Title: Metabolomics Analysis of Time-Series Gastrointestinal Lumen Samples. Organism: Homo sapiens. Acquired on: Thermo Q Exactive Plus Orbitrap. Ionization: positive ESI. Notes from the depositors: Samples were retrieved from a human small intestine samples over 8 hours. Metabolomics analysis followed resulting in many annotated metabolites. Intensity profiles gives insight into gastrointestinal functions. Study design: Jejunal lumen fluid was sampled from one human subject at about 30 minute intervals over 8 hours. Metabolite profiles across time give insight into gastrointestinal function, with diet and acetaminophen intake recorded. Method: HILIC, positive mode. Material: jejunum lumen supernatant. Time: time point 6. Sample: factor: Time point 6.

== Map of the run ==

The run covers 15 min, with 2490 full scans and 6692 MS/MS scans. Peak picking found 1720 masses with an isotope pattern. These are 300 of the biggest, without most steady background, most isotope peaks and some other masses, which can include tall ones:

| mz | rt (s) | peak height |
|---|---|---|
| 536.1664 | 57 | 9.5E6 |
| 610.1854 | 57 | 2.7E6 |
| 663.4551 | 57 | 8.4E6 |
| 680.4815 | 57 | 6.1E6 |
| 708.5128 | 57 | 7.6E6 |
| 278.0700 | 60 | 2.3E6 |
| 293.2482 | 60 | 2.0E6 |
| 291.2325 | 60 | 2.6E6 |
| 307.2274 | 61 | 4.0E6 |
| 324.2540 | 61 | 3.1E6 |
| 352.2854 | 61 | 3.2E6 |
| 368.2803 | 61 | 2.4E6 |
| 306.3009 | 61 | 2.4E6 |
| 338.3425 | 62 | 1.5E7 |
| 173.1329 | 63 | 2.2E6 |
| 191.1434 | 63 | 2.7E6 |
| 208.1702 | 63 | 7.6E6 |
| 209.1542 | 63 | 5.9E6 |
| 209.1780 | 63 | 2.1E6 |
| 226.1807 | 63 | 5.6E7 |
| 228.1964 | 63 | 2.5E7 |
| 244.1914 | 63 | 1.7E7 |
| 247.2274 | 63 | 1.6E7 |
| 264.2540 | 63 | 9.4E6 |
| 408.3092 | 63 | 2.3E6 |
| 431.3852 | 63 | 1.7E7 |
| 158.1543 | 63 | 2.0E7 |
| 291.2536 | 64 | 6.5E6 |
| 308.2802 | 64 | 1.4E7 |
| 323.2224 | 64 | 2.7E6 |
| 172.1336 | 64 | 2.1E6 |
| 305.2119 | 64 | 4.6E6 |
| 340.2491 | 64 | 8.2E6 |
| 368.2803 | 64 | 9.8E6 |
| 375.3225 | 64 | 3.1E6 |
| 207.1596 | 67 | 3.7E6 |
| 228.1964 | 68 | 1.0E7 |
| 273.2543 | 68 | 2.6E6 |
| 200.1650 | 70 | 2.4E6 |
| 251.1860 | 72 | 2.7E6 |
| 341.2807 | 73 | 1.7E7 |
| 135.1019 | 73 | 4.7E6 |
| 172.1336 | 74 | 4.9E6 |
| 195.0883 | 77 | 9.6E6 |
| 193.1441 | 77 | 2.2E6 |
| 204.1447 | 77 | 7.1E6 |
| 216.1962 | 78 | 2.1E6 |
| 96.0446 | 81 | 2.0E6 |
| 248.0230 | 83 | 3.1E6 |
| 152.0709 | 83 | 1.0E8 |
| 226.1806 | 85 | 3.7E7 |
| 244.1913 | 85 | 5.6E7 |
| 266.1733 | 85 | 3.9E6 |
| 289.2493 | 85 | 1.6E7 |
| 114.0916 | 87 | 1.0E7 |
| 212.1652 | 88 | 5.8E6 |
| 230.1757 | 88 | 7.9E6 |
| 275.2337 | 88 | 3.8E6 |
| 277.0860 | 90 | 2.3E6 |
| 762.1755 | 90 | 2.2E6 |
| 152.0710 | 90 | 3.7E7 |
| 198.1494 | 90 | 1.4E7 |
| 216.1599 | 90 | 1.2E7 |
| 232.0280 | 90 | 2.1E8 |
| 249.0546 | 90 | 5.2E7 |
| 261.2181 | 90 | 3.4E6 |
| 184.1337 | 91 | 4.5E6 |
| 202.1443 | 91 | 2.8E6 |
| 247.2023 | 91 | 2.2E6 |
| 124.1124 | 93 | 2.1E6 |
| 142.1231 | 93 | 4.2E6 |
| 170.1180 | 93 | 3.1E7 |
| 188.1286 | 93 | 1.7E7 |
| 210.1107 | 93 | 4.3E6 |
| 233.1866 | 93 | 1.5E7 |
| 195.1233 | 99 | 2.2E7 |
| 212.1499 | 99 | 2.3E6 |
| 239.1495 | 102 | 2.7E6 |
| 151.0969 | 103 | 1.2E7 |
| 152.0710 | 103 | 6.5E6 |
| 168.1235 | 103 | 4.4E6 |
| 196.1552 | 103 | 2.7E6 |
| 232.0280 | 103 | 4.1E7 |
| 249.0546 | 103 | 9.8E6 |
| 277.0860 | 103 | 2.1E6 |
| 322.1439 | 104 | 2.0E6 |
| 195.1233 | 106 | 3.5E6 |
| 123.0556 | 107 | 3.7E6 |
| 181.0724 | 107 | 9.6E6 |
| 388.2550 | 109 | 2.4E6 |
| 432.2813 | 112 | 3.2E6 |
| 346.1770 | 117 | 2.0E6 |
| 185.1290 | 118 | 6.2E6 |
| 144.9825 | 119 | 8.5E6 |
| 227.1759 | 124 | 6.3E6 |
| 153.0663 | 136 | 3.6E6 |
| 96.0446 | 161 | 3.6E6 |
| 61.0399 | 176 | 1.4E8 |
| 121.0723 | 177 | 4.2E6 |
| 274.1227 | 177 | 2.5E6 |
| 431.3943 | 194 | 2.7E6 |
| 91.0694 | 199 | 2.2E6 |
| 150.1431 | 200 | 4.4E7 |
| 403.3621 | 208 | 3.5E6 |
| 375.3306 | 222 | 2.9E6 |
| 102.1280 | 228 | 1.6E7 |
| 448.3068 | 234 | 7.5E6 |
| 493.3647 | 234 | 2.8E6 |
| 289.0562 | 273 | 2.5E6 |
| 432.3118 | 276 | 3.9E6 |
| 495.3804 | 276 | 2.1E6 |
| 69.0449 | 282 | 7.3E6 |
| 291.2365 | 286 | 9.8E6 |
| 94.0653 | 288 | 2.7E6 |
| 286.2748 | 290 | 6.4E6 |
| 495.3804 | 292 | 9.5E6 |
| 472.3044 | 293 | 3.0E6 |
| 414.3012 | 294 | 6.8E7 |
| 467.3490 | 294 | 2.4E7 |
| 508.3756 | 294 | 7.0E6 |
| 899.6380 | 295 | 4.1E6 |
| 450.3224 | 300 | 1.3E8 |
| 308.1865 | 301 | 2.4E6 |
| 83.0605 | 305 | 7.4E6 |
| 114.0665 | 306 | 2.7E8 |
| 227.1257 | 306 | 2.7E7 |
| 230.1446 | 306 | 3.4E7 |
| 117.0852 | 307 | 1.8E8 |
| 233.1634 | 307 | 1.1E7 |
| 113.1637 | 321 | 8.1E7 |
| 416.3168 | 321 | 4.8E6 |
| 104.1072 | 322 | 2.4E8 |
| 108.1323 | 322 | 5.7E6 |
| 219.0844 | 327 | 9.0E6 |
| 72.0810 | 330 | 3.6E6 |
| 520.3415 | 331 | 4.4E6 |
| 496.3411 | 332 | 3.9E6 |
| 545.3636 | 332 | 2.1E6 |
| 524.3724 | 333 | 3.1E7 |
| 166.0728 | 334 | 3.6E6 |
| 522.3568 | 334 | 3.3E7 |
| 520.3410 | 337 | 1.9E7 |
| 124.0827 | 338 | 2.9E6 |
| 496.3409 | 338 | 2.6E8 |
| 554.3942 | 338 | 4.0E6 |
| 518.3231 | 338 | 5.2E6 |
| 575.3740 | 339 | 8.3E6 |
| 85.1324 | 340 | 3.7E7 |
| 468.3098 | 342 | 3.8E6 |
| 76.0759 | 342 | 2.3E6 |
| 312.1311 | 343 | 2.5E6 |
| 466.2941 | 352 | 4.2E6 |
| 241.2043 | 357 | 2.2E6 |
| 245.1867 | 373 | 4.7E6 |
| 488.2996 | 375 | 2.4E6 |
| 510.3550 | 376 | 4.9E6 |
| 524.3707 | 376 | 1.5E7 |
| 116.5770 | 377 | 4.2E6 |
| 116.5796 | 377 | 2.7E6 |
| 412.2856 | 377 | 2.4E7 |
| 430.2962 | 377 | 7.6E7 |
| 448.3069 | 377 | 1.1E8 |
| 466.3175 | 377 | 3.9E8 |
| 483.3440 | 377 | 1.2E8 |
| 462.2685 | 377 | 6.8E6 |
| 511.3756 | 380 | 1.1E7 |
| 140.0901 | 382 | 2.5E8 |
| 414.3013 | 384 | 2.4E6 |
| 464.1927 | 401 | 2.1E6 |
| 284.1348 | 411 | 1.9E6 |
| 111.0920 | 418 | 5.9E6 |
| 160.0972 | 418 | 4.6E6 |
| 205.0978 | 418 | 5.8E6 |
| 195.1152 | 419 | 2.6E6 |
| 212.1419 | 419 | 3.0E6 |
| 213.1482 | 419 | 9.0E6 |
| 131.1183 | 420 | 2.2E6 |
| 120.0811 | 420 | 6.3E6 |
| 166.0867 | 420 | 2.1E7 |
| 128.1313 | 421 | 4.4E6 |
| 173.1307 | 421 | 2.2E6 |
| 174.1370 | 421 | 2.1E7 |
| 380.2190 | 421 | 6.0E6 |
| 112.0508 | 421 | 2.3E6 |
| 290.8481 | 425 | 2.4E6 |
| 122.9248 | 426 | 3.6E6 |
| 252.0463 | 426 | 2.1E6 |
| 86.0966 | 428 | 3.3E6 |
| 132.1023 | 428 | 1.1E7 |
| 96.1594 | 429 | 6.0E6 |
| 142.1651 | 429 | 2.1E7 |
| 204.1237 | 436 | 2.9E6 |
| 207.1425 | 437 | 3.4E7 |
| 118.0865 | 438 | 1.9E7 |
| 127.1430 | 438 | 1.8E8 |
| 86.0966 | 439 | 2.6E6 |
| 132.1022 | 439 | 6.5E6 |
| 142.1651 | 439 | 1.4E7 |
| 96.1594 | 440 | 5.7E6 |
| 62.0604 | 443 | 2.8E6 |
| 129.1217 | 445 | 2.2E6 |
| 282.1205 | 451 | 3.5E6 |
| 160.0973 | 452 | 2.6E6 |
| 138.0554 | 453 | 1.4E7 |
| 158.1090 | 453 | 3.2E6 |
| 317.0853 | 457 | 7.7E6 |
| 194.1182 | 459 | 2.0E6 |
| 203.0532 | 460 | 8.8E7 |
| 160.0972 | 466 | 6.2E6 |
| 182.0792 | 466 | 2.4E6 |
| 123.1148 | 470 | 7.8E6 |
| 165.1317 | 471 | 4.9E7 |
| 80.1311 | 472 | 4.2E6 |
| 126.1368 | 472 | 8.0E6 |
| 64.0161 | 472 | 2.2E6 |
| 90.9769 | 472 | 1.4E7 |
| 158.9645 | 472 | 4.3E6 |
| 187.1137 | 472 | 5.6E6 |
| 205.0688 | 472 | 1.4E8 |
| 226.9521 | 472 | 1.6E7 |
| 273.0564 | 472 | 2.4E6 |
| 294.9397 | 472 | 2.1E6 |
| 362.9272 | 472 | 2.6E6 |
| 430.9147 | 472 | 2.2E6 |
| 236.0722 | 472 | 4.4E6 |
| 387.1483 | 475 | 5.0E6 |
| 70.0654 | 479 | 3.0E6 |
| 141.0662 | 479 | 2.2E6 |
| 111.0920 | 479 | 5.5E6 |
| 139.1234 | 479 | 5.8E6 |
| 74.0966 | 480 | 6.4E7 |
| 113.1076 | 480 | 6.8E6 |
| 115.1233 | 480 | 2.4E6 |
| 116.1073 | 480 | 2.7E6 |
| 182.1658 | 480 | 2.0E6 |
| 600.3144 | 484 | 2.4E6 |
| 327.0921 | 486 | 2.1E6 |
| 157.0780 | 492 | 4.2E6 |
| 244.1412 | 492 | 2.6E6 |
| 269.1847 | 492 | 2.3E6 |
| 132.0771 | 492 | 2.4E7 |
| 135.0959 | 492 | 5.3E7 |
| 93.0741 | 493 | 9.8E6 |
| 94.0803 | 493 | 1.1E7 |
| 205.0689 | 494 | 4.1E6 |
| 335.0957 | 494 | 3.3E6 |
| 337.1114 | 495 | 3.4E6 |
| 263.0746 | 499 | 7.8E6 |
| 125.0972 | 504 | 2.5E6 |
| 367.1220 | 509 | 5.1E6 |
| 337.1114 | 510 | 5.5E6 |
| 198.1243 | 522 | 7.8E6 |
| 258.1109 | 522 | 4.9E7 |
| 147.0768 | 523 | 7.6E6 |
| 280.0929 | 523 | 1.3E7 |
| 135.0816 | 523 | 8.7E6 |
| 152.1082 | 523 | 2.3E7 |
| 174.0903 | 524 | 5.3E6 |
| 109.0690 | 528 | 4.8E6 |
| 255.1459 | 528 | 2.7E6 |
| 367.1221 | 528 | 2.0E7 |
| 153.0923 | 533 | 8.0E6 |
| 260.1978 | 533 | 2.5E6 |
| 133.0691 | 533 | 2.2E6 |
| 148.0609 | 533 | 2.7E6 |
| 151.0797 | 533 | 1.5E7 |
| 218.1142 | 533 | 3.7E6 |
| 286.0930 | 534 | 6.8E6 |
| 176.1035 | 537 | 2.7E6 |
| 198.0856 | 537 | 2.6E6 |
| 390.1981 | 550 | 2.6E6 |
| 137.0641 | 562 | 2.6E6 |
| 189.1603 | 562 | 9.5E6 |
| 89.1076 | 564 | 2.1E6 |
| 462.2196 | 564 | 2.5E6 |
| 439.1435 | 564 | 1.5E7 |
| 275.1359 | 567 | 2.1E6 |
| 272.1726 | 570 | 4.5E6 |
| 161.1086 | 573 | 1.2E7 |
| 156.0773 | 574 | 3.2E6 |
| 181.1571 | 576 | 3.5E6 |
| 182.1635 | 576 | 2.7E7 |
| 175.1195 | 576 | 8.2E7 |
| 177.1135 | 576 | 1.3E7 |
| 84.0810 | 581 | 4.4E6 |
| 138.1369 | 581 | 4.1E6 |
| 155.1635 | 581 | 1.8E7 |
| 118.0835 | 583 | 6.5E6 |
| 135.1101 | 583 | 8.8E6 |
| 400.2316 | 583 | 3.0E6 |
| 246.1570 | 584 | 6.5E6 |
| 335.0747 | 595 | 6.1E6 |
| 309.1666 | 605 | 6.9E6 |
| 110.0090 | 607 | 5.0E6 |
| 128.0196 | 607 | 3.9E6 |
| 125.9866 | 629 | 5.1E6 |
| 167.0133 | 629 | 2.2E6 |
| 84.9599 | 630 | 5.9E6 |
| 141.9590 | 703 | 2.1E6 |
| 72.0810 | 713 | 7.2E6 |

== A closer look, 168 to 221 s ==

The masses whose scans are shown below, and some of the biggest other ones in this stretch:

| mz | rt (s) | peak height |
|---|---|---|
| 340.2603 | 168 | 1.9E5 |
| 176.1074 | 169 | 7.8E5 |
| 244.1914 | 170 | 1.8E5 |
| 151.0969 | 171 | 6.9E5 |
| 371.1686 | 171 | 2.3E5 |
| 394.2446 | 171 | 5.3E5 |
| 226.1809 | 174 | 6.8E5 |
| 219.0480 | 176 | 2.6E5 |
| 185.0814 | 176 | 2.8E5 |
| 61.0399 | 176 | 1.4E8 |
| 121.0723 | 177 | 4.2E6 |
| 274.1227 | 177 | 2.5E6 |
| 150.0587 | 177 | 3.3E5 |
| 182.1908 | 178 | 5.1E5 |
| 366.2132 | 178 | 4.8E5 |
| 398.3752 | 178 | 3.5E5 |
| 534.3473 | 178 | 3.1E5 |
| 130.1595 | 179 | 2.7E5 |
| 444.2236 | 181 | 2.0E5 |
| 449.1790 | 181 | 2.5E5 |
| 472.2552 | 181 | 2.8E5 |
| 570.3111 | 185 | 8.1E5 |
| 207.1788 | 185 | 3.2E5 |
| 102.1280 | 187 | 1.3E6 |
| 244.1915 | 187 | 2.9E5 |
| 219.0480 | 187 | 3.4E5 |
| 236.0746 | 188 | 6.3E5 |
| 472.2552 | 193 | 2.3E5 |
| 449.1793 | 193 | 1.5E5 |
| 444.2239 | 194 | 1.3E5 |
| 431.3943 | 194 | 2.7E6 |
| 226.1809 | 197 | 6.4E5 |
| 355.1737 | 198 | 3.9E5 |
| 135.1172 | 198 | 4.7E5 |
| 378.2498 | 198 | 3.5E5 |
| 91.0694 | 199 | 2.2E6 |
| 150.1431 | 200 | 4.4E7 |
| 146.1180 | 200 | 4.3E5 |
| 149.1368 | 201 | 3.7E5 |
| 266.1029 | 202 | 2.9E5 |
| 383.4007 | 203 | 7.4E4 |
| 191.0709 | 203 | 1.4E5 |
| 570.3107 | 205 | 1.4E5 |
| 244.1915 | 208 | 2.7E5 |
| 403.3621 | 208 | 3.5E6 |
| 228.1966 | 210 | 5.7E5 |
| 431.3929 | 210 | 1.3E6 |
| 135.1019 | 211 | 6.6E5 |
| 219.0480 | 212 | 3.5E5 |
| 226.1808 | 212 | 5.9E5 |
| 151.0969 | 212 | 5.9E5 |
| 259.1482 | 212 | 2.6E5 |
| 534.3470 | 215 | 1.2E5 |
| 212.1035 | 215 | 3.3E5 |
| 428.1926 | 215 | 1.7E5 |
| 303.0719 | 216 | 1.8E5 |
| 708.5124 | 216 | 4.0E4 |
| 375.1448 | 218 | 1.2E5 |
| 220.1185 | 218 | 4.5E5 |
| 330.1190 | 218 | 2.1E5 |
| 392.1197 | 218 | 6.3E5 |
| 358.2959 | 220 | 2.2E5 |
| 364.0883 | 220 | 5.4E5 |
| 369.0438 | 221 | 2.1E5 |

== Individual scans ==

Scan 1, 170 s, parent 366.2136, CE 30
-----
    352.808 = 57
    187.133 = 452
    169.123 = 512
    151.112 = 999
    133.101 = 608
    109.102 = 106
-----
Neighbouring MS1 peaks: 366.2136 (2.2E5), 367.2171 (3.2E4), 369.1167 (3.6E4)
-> Ion C16H32NO8+, likely [M+NH4]+ of C16H28O8; structure open.
Peaks:
- 109.102 C8H13+
- 133.101 C10H13+
- 151.112 C10H15O+
- 169.123 C10H17O2+
- 187.133 C10H19O3+

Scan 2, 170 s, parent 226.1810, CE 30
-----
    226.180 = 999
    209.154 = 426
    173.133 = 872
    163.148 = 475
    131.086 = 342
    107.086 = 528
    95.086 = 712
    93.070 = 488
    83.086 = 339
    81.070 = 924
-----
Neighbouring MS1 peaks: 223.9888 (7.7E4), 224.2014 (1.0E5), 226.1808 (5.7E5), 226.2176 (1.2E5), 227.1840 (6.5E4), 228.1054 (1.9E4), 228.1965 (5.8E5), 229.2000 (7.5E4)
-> Ion formula C13H24NO2+; adduct and structure open.
Peaks:
- 81.070 C6H9+
- 83.086 C6H11+
- 93.070 C7H9+
- 95.086 C7H11+
- 107.086 C8H11+
- 131.086 C10H11+
- 163.148 C12H19+
- 173.133 C13H17+
- 209.154 C13H21O2+
- 226.180 precursor

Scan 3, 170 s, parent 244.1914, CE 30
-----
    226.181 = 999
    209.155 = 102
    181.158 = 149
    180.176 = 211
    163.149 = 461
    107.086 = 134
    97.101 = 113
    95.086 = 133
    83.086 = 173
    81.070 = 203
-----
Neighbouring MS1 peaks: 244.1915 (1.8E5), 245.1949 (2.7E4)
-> Ion formula C13H26NO3+; adduct and structure open. Class: Fatty Acyls.
Peaks:
- 81.070 C6H9+
- 83.086 C6H11+
- 95.086 C7H11+
- 97.101 C7H13+
- 107.086 C8H11+
- 163.149 C12H19+
- 181.158 C12H21O+
- 209.155 C13H21O2+
- 226.181 C13H24NO2+

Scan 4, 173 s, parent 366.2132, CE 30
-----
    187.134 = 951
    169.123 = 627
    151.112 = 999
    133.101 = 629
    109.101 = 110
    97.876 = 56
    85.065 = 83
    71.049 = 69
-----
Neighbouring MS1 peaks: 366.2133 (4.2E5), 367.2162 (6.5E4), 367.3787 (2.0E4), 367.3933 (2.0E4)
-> Ion C16H32NO8+, likely [M+NH4]+ of C16H28O8; structure open.
Peaks:
- 71.049 C4H7O+
- 85.065 C5H9O+
- 109.101 C8H13+
- 133.101 C10H13+
- 151.112 C10H15O+
- 169.123 C10H17O2+
- 187.134 C10H19O3+

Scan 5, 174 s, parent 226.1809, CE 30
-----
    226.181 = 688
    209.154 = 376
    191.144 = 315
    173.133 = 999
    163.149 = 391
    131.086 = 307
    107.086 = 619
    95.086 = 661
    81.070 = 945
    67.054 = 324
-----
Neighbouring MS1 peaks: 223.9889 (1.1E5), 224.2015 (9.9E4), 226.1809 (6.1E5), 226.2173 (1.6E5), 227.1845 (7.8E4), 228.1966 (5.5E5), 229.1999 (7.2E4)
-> Ion formula C13H24NO2+; adduct and structure open.
Peaks:
- 67.054 C5H7+
- 81.070 C6H9+
- 95.086 C7H11+
- 107.086 C8H11+
- 131.086 C10H11+
- 163.149 C12H19+
- 173.133 C13H17+
- 191.144 C13H19O+
- 209.154 C13H21O2+
- 226.181 precursor

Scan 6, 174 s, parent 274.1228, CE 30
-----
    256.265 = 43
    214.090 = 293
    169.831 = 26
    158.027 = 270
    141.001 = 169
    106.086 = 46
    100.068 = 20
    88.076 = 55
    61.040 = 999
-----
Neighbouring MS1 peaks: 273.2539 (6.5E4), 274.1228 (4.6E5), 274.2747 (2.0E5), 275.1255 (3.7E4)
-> Formula C11H19N3O3S ([M+H]+), rings plus double bonds: 4. No structure assigned.
Peaks:
- 88.076 C4H10NO+
- 106.086 C4H12NO2+
- 141.001 C6H5O2S+
- 158.027 C6H8NO2S+
- 214.090 C10H16NO2S+

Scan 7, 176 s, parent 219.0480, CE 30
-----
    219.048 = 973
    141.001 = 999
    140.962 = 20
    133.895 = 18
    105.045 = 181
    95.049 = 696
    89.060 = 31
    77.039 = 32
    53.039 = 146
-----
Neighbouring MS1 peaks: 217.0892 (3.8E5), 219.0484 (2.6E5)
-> Ion C12H11O2S+, likely [M+H]+ of C12H10O2S; structure open. Class: Benzene and substituted derivatives.
Peaks:
- 53.039 C4H5+
- 95.049 C6H7O+
- 141.001 C6H5O2S+
- 219.048 precursor
Candidates for C12H10O2S [M+H]+, with the chance of each:
- Diphenylsulfone, O=S(=O)(c1ccccc1)c1ccccc1 (45%)
- other (55%)

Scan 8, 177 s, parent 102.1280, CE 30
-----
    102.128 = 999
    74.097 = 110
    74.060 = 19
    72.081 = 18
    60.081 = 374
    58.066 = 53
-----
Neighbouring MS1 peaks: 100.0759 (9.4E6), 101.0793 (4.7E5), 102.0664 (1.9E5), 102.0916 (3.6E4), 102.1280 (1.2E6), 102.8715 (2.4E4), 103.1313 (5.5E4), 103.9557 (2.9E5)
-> Ion formula C6H16N+; adduct and structure open. Class: Organonitrogen compounds.
Peaks:
- 58.066 C3H8N+
- 60.081 C3H10N+
- 72.081 C4H10N+
- 74.097 C4H12N+
- 102.128 precursor

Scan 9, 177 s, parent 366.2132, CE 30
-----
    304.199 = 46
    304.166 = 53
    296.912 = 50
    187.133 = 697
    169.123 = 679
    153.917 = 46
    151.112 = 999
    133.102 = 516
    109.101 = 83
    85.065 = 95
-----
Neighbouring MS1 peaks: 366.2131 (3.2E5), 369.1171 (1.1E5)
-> Ion C16H32NO8+, likely [M+NH4]+ of C16H28O8; structure open.
Peaks:
- 85.065 C5H9O+
- 109.101 C8H13+
- 133.102 C10H13+
- 151.112 C10H15O+
- 169.123 C10H17O2+
- 187.133 C10H19O3+

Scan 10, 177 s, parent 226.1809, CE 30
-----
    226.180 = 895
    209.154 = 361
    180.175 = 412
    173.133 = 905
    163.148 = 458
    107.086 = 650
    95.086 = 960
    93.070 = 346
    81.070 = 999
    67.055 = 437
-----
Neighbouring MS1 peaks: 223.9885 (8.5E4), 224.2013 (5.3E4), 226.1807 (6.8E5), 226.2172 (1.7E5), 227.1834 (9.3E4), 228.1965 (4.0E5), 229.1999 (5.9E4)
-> Ion formula C13H24NO2+; adduct and structure open.
Peaks:
- 67.055 C5H7+
- 81.070 C6H9+
- 93.070 C7H9+
- 95.086 C7H11+
- 107.086 C8H11+
- 163.148 C12H19+
- 173.133 C13H17+
- 180.175 C12H22N+
- 209.154 C13H21O2+
- 226.180 precursor

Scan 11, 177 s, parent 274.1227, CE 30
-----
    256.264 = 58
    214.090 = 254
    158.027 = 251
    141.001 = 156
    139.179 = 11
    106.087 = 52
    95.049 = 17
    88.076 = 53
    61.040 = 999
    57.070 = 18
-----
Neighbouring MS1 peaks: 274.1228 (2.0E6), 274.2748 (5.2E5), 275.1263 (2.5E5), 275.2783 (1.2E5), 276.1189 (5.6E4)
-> Formula C11H19N3O3S ([M+H]+), rings plus double bonds: 4. No structure assigned.
Peaks:
- 88.076 C4H10NO+
- 106.087 C4H12NO2+
- 141.001 C6H5O2S+
- 158.027 C6H8NO2S+
- 214.090 C10H16NO2S+

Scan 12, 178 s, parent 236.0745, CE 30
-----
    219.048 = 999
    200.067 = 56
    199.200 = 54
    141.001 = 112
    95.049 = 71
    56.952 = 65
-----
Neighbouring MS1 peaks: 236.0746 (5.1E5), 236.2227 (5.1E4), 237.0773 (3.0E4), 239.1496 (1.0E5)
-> Best structure, with high confidence: Diphenylsulfone, O=S(=O)(c1ccccc1)c1ccccc1 (C12H10O2S, [M+NH4]+). Class: Benzene and substituted derivatives.
Peaks:
- 95.049 C6H7O+
- 141.001 C6H5O2S+
- 219.048 C12H11O2S+
Candidates for C12H10O2S [M+NH4]+, with the chance of each:
- Diphenylsulfone, O=S(=O)(c1ccccc1)c1ccccc1 (95%)
- other (5%)

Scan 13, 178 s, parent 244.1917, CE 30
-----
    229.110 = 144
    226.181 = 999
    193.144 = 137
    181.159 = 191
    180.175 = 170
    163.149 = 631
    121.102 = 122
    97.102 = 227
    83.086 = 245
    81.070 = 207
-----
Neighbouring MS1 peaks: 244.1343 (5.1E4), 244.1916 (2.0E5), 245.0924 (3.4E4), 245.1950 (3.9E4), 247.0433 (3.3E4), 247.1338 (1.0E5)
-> Ion C13H26NO3+, likely [M+H]+ of C13H25NO3; structure open. Class: Fatty Acyls.
Peaks:
- 81.070 C6H9+
- 83.086 C6H11+
- 97.102 C7H13+
- 121.102 C9H13+
- 163.149 C12H19+
- 180.175 C12H22N+
- 181.159 C12H21O+
- 226.181 C13H24NO2+
Candidates for C13H25NO3 [M+H]+, with the chance of each:
- 12-formamidododecanoic acid, O=CNCCCCCCCCCCCC(=O)O (16%)
- N-Undecanoylglycine, CCCCCCCCCCC(=O)NCC(=O)O (9%)
- 13-amino-13-oxotridecanoic acid, NC(=O)CCCCCCCCCCCC(=O)O (in silico) (3%)
- other (72%)

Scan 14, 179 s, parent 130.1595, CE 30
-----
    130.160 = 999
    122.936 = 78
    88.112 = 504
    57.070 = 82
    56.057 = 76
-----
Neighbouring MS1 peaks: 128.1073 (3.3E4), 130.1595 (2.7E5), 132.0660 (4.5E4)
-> Ion formula C8H20N+; adduct and structure open. Class: Organonitrogen compounds.
Peaks:
- 57.070 C4H9+
- 88.112 C5H14N+
- 130.160 precursor

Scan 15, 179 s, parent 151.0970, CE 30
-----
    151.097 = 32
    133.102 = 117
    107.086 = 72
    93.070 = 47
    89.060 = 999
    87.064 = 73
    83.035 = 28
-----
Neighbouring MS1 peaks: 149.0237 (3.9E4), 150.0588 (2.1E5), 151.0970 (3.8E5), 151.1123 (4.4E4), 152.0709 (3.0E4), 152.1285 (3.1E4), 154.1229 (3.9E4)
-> Likely Triethylene glycol, OCCOCCOCCO (C6H14O4, [M+H]+). Class: Organooxygen compounds.
Peaks:
- 89.060 C4H9O2+
- 151.097 precursor
Candidates for C6H14O4 [M+H]+, with the chance of each:
- Triethylene glycol, OCCOCCOCCO (72%)
- 1-[1-(1-hydroxyethoxy)ethoxy]ethanol, CC(O)OC(C)OC(C)O (4%)
- other (24%)

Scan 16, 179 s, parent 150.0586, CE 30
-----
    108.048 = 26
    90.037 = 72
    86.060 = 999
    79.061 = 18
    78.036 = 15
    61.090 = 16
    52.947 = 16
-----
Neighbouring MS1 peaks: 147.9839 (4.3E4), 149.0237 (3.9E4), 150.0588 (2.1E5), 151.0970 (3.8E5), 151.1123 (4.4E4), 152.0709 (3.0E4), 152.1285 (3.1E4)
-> Ion C5H12NO2S+, likely [M+H]+ of C5H11NO2S; structure open.
Peaks:
- 86.060 C4H8NO+
- 90.037 C3H8NS+

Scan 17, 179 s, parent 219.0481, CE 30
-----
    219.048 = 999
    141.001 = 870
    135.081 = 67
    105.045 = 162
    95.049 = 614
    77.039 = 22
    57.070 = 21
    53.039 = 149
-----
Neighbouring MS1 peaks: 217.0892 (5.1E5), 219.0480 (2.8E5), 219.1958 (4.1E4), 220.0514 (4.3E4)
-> Ion formula C12H11O2S+; adduct and structure open. Class: Benzene and substituted derivatives.
Peaks:
- 53.039 C4H5+
- 95.049 C6H7O+
- 141.001 C6H5O2S+
- 219.048 precursor

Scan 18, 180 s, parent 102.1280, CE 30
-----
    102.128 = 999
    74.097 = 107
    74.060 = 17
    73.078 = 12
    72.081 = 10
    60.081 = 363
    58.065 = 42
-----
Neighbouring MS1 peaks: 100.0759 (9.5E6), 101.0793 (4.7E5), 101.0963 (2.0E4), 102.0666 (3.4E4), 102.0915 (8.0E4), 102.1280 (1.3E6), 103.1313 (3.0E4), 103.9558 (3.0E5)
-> Ion formula C6H16N+; adduct and structure open. Class: Organonitrogen compounds.
Peaks:
- 58.065 C3H8N+
- 60.081 C3H10N+
- 74.097 C4H12N+
- 102.128 precursor

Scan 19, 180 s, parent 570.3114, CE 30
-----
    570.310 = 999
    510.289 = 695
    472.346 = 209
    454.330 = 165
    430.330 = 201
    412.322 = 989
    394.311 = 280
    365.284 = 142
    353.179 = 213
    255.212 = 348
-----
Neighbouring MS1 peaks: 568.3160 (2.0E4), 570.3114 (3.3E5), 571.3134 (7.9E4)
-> Ion C29H48NO8S+, likely [M+H]+ of C29H47NO8S; structure open. Class: Steroids and steroid derivatives.
Peaks:
- 255.212 C19H27+
- 353.179 C19H29O4S+
- 394.311 C27H40NO+
- 412.322 C27H42NO2+
- 454.330 C26H46O6+•
- 510.289 C27H44NO6S+
- 570.310 precursor

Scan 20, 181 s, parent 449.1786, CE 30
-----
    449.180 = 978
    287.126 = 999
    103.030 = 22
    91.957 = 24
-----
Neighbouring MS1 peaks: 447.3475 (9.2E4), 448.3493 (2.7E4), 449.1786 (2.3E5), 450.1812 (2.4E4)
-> Tentative composition C21H30NaO9+. This scan alone may not settle the call.
Peaks:
- 287.126 C15H20NaO4+
- 449.180 precursor

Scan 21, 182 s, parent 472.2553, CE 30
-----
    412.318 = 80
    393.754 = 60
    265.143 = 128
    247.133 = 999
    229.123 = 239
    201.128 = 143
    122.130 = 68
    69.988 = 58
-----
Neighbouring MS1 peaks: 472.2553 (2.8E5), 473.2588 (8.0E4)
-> Ion C23H38NO9+, likely [M+NH4]+ of C23H34O9; structure open. Class: Prenol lipids.
Peaks:
- 201.128 C14H17O+
- 229.123 C15H17O2+
- 247.133 C15H19O3+

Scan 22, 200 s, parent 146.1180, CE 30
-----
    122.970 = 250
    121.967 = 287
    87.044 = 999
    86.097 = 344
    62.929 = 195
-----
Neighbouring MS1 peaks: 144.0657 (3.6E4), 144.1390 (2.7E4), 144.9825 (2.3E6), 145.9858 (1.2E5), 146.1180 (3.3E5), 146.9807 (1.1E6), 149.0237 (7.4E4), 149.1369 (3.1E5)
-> Ion formula C7H16NO2+; adduct and structure open.
Peaks:
- 86.097 C5H12N+
- 87.044 C4H7O2+
Candidates, with the chance of each:
- Acetylcholine, CC(=O)OCC[N+](C)(C)C as [M]+ (22%)
- 2-[ethyl(methyl)amino]ethyl acetate, CCN(C)CCOC(C)=O as [M+H]+ (7%)
- other (71%)

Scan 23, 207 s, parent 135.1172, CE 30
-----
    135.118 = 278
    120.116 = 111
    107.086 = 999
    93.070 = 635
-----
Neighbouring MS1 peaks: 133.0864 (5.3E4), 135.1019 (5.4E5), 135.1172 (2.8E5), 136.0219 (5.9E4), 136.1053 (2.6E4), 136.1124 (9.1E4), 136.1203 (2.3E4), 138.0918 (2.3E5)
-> Ion formula C10H15+; adduct and structure open.
Peaks:
- 93.070 C7H9+
- 107.086 C8H11+
- 135.118 precursor

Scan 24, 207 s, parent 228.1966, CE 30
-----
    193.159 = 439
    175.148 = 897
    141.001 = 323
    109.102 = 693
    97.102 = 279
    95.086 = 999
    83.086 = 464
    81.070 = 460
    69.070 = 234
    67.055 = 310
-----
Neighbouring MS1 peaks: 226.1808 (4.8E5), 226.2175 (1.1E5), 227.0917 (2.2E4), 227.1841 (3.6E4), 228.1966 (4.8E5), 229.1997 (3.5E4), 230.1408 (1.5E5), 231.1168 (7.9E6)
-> Ion formula C13H26NO2+; adduct and structure open. Class: Fatty Acyls.
Peaks:
- 67.055 C5H7+
- 69.070 C5H9+
- 81.070 C6H9+
- 83.086 C6H11+
- 95.086 C7H11+
- 97.102 C7H13+
- 109.102 C8H13+
- 175.148 C13H19+
- 193.159 C13H21O+

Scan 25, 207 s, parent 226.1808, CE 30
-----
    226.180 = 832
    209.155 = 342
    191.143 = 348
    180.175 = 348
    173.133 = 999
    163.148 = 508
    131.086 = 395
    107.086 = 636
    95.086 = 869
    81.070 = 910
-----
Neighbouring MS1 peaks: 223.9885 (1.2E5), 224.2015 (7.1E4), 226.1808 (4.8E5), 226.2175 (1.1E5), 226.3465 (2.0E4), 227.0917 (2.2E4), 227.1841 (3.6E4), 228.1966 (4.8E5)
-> Ion formula C13H24NO2+; adduct and structure open.
Peaks:
- 81.070 C6H9+
- 95.086 C7H11+
- 107.086 C8H11+
- 131.086 C10H11+
- 163.148 C12H19+
- 173.133 C13H17+
- 180.175 C12H22N+
- 191.143 C13H19O+
- 209.155 C13H21O2+
- 226.180 precursor

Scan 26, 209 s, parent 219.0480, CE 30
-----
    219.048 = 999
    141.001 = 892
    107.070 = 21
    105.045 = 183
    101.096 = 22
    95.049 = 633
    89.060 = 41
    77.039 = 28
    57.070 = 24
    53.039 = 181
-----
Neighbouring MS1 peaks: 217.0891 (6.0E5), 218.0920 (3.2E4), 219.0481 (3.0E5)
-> Ion C12H11O2S+, likely [M+H]+ of C12H10O2S; structure open. Class: Benzene and substituted derivatives.
Peaks:
- 53.039 C4H5+
- 95.049 C6H7O+
- 141.001 C6H5O2S+
- 219.048 precursor
Candidates for C12H10O2S [M+H]+, with the chance of each:
- Diphenylsulfone, O=S(=O)(c1ccccc1)c1ccccc1 (45%)
- other (55%)

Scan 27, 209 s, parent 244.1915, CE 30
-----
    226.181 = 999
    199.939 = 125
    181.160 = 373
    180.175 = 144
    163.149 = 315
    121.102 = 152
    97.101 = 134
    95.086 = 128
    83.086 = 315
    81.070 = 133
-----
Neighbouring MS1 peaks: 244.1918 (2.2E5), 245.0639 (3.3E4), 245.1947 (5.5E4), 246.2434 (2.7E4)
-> Ion C13H26NO3+, likely [M+H]+ of C13H25NO3; structure open. Class: Fatty Acyls.
Peaks:
- 81.070 C6H9+
- 83.086 C6H11+
- 95.086 C7H11+
- 97.101 C7H13+
- 121.102 C9H13+
- 163.149 C12H19+
- 180.175 C12H22N+
- 181.160 C12H21O+
- 226.181 C13H24NO2+
Candidates for C13H25NO3 [M+H]+, with the chance of each:
- 12-formamidododecanoic acid, O=CNCCCCCCCCCCCC(=O)O (16%)
- N-Undecanoylglycine, CCCCCCCCCCC(=O)NCC(=O)O (9%)
- 13-amino-13-oxotridecanoic acid, NC(=O)CCCCCCCCCCCC(=O)O (in silico) (3%)
- other (72%)

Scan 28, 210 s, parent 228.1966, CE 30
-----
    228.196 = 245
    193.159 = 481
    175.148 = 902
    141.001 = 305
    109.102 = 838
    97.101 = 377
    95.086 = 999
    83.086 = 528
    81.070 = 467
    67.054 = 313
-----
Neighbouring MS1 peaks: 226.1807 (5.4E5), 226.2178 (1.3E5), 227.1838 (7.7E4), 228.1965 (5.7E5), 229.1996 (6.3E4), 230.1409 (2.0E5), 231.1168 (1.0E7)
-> Ion formula C13H26NO2+; adduct and structure open. Class: Fatty Acyls.
Peaks:
- 67.054 C5H7+
- 81.070 C6H9+
- 83.086 C6H11+
- 95.086 C7H11+
- 97.101 C7H13+
- 109.102 C8H13+
- 175.148 C13H19+
- 193.159 C13H21O+
- 228.196 precursor

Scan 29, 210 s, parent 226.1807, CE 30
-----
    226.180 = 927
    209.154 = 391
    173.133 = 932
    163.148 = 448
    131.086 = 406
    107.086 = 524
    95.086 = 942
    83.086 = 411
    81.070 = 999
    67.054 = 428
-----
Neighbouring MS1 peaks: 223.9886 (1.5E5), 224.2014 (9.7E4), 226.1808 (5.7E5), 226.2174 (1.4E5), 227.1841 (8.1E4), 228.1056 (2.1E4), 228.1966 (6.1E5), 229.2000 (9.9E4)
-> Ion formula C13H24NO2+; adduct and structure open.
Peaks:
- 67.054 C5H7+
- 81.070 C6H9+
- 83.086 C6H11+
- 95.086 C7H11+
- 107.086 C8H11+
- 131.086 C10H11+
- 163.148 C12H19+
- 173.133 C13H17+
- 209.154 C13H21O2+
- 226.180 precursor

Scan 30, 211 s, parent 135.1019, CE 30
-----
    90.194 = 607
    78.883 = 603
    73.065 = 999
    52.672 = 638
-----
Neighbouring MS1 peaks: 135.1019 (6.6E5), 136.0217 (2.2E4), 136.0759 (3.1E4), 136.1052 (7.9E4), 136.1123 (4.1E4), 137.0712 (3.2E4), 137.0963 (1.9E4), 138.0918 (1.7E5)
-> Ion formula C6H15O3+; adduct and structure open. This scan alone may not settle the call. Much of the strong signal is not assigned to this ion.

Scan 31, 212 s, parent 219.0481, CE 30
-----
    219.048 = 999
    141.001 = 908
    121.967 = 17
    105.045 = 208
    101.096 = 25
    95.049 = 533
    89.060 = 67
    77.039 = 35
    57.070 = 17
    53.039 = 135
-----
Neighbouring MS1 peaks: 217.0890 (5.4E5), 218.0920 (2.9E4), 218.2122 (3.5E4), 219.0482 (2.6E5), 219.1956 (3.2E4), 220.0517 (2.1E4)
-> Ion C12H11O2S+, likely [M+H]+ of C12H10O2S; structure open. Class: Benzene and substituted derivatives.
Peaks:
- 53.039 C4H5+
- 95.049 C6H7O+
- 141.001 C6H5O2S+
- 219.048 precursor
Candidates for C12H10O2S [M+H]+, with the chance of each:
- Diphenylsulfone, O=S(=O)(c1ccccc1)c1ccccc1 (45%)
- other (55%)

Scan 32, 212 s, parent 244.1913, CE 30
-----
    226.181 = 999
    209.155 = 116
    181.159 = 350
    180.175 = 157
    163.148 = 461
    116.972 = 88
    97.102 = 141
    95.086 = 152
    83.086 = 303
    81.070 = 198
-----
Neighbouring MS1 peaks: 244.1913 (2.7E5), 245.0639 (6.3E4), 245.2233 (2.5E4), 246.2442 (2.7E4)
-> Ion formula C13H26NO3+; adduct and structure open. Class: Fatty Acyls.
Peaks:
- 81.070 C6H9+
- 83.086 C6H11+
- 95.086 C7H11+
- 97.102 C7H13+
- 163.148 C12H19+
- 180.175 C12H22N+
- 181.159 C12H21O+
- 209.155 C13H21O2+
- 226.181 C13H24NO2+

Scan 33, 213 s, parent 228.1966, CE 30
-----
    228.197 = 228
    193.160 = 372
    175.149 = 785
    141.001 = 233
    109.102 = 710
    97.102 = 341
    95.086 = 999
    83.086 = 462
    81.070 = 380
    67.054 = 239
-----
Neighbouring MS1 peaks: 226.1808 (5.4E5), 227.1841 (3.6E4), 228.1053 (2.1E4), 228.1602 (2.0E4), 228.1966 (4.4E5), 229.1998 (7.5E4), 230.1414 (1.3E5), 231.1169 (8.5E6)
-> Ion formula C13H26NO2+; adduct and structure open. Class: Fatty Acyls.
Peaks:
- 67.054 C5H7+
- 81.070 C6H9+
- 83.086 C6H11+
- 95.086 C7H11+
- 97.102 C7H13+
- 109.102 C8H13+
- 175.149 C13H19+
- 193.160 C13H21O+
- 228.197 precursor

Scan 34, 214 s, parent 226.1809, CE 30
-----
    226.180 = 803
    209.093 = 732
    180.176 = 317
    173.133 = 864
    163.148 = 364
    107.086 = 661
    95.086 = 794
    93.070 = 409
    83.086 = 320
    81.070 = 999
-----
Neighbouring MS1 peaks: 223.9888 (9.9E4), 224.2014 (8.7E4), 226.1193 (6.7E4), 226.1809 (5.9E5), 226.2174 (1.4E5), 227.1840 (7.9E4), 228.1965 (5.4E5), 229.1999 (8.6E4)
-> Ion formula C13H24NO2+; adduct and structure open.
Peaks:
- 81.070 C6H9+
- 83.086 C6H11+
- 93.070 C7H9+
- 95.086 C7H11+
- 107.086 C8H11+
- 163.148 C12H19+
- 173.133 C13H17+
- 180.176 C12H22N+
- 226.180 precursor

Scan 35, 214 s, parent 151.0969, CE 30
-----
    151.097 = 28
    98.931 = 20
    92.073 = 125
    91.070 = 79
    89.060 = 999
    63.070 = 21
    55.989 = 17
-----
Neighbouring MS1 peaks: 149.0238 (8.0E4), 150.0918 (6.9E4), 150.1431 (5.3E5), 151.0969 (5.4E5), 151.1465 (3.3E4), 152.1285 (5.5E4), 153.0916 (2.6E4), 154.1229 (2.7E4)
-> Ion C6H15O4+, likely [M+H]+ of C6H14O4; structure open.
Peaks:
- 89.060 C4H9O2+
- 151.097 precursor
Candidates for C6H14O4 [M+H]+, with the chance of each:
- Triethylene glycol, OCCOCCOCCO (46%)
- other (54%)

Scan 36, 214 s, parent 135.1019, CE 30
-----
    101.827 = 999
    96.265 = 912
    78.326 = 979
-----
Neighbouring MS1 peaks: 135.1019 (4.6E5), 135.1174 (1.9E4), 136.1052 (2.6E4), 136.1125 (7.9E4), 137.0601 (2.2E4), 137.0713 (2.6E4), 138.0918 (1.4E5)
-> Tentative composition C6H15O3+. This scan alone may not settle the call. Much of the strong signal is not assigned to this ion.

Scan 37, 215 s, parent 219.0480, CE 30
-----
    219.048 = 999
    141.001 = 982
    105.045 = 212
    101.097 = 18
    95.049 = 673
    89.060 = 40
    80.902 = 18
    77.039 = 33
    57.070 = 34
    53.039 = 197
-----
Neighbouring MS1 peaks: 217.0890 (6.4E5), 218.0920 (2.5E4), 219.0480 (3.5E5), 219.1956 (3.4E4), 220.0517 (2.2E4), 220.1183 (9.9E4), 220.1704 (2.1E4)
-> Ion C12H11O2S+, likely [M+H]+ of C12H10O2S; structure open. Class: Benzene and substituted derivatives.
Peaks:
- 53.039 C4H5+
- 95.049 C6H7O+
- 141.001 C6H5O2S+
- 219.048 precursor
Candidates for C12H10O2S [M+H]+, with the chance of each:
- Diphenylsulfone, O=S(=O)(c1ccccc1)c1ccccc1 (45%)
- other (55%)

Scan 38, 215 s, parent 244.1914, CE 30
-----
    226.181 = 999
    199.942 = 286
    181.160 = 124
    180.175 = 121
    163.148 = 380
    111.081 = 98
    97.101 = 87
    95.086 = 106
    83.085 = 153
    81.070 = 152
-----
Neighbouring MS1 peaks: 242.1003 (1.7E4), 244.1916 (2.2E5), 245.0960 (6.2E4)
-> Ion C13H26NO3+, likely [M+H]+ of C13H25NO3; structure open. Class: Fatty Acyls.
Peaks:
- 81.070 C6H9+
- 83.085 C6H11+
- 95.086 C7H11+
- 97.101 C7H13+
- 111.081 C7H11O+
- 163.148 C12H19+
- 180.175 C12H22N+
- 181.160 C12H21O+
- 226.181 C13H24NO2+
Candidates for C13H25NO3 [M+H]+, with the chance of each:
- 12-formamidododecanoic acid, O=CNCCCCCCCCCCCC(=O)O (16%)
- N-Undecanoylglycine, CCCCCCCCCCC(=O)NCC(=O)O (9%)
- 13-amino-13-oxotridecanoic acid, NC(=O)CCCCCCCCCCCC(=O)O (in silico) (3%)
- other (72%)

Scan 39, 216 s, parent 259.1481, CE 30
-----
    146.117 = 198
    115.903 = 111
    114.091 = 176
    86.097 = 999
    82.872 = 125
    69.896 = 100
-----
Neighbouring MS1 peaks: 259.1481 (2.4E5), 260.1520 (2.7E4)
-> Ion formula C12H23N2O2S+; adduct and structure open. This ion alone may not settle the call.
Peaks:
- 86.097 C5H12N+
- 114.091 C6H12NO+
- 146.117 C7H16NO2+

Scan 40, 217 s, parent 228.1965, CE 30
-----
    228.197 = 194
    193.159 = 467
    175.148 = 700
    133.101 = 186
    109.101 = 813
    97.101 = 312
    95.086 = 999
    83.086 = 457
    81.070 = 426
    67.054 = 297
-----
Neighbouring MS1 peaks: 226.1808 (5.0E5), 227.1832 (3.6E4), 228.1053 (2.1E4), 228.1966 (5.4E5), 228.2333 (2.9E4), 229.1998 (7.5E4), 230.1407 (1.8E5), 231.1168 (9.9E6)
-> Ion formula C13H26NO2+; adduct and structure open.
Peaks:
- 67.054 C5H7+
- 81.070 C6H9+
- 83.086 C6H11+
- 95.086 C7H11+
- 97.101 C7H13+
- 109.101 C8H13+
- 133.101 C10H13+
- 175.148 C13H19+
- 193.159 C13H21O+
- 228.197 precursor

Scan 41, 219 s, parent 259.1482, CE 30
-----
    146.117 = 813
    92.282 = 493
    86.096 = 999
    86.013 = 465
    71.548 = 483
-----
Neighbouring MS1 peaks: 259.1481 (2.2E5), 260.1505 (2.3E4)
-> Tentative composition C12H23N2O2S+. This ion alone may not settle the call.
Peaks:
- 86.096 C5H12N+
- 146.117 C7H16NO2+

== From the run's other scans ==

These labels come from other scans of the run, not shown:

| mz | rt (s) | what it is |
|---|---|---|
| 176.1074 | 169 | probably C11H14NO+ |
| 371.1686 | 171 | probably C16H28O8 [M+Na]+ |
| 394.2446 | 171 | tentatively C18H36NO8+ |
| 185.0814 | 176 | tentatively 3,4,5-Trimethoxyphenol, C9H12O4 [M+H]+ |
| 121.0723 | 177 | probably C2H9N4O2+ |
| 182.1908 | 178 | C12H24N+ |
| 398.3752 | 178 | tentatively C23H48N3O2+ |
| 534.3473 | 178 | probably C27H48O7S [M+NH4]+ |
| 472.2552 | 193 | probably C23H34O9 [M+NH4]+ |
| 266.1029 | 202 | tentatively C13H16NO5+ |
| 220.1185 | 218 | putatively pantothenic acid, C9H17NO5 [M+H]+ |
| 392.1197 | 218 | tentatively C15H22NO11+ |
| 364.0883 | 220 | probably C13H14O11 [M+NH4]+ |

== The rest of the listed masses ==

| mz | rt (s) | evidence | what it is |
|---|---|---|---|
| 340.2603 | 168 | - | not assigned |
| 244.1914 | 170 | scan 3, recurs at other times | C13H26NO3+ (perhaps background, or a peak's tail) |
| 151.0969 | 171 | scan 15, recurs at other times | likely Triethylene glycol, C6H14O4 [M+H]+, usually a lab contaminant (perhaps background, or a peak's tail) |
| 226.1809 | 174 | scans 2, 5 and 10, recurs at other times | C13H24NO2+ (perhaps background, or a peak's tail) |
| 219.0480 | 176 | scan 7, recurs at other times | probably C12H10O2S [M+H]+ (perhaps background, or a peak's tail) |
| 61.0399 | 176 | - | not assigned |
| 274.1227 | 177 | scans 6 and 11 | probably C11H19N3O3S [M+H]+ |
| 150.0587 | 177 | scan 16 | probably C5H11NO2S [M+H]+ |
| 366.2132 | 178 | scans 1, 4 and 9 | probably C16H28O8 [M+NH4]+ |
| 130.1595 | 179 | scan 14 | C8H20N+ |
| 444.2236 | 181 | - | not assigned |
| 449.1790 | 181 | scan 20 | tentatively C21H30NaO9+ |
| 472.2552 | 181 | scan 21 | probably C23H34O9 [M+NH4]+ |
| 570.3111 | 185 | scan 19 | probably C29H47NO8S [M+H]+ |
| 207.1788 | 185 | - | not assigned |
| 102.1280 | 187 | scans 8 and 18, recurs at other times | C6H16N+ (perhaps background, or a peak's tail) |
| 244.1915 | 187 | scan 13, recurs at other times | probably C13H25NO3 [M+H]+ (perhaps background, or a peak's tail) |
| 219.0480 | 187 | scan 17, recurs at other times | C12H11O2S+ (perhaps background, or a peak's tail) |
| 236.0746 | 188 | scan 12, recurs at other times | Diphenylsulfone, C12H10O2S [M+NH4]+, usually a lab contaminant (perhaps background, or a peak's tail) |
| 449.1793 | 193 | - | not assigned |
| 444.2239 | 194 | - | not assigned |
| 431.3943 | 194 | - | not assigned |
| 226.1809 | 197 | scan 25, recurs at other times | C13H24NO2+ (perhaps background, or a peak's tail) |
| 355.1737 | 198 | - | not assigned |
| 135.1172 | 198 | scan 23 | C10H15+ |
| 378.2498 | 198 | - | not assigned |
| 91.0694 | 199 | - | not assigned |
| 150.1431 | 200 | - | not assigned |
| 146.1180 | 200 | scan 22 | C7H16NO2+ |
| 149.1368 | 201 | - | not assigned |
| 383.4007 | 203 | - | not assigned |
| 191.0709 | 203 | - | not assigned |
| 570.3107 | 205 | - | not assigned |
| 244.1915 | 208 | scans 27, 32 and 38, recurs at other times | probably C13H25NO3 [M+H]+ (perhaps background, or a peak's tail) |
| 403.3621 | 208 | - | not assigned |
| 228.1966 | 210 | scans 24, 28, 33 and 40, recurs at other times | C13H26NO2+ (perhaps background, or a peak's tail) |
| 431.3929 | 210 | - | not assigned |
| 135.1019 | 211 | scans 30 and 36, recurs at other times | probably C6H15O3+ (the spectrum may be mixed) (perhaps background, or a peak's tail) |
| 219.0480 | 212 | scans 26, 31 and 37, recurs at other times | probably C12H10O2S [M+H]+ (perhaps background, or a peak's tail) |
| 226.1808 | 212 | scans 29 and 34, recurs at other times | C13H24NO2+ (perhaps background, or a peak's tail) |
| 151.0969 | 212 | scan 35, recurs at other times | probably C6H14O4 [M+H]+ (perhaps background, or a peak's tail) |
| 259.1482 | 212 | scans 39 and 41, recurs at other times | probably C12H23N2O2S+ (perhaps background, or a peak's tail) |
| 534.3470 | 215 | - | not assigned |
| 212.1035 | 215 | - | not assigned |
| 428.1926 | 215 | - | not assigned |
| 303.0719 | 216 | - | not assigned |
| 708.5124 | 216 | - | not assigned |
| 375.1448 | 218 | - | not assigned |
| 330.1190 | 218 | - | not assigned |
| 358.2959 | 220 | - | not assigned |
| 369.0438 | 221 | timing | probably [M+Na]+ of the molecule that gives 364.0883 (C13H14O11) |

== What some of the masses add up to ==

- At 220 s, 2 masses probably come from one molecule, C13H14O11: 364.0883 [M+NH4]+ and 369.0438 [M+Na]+.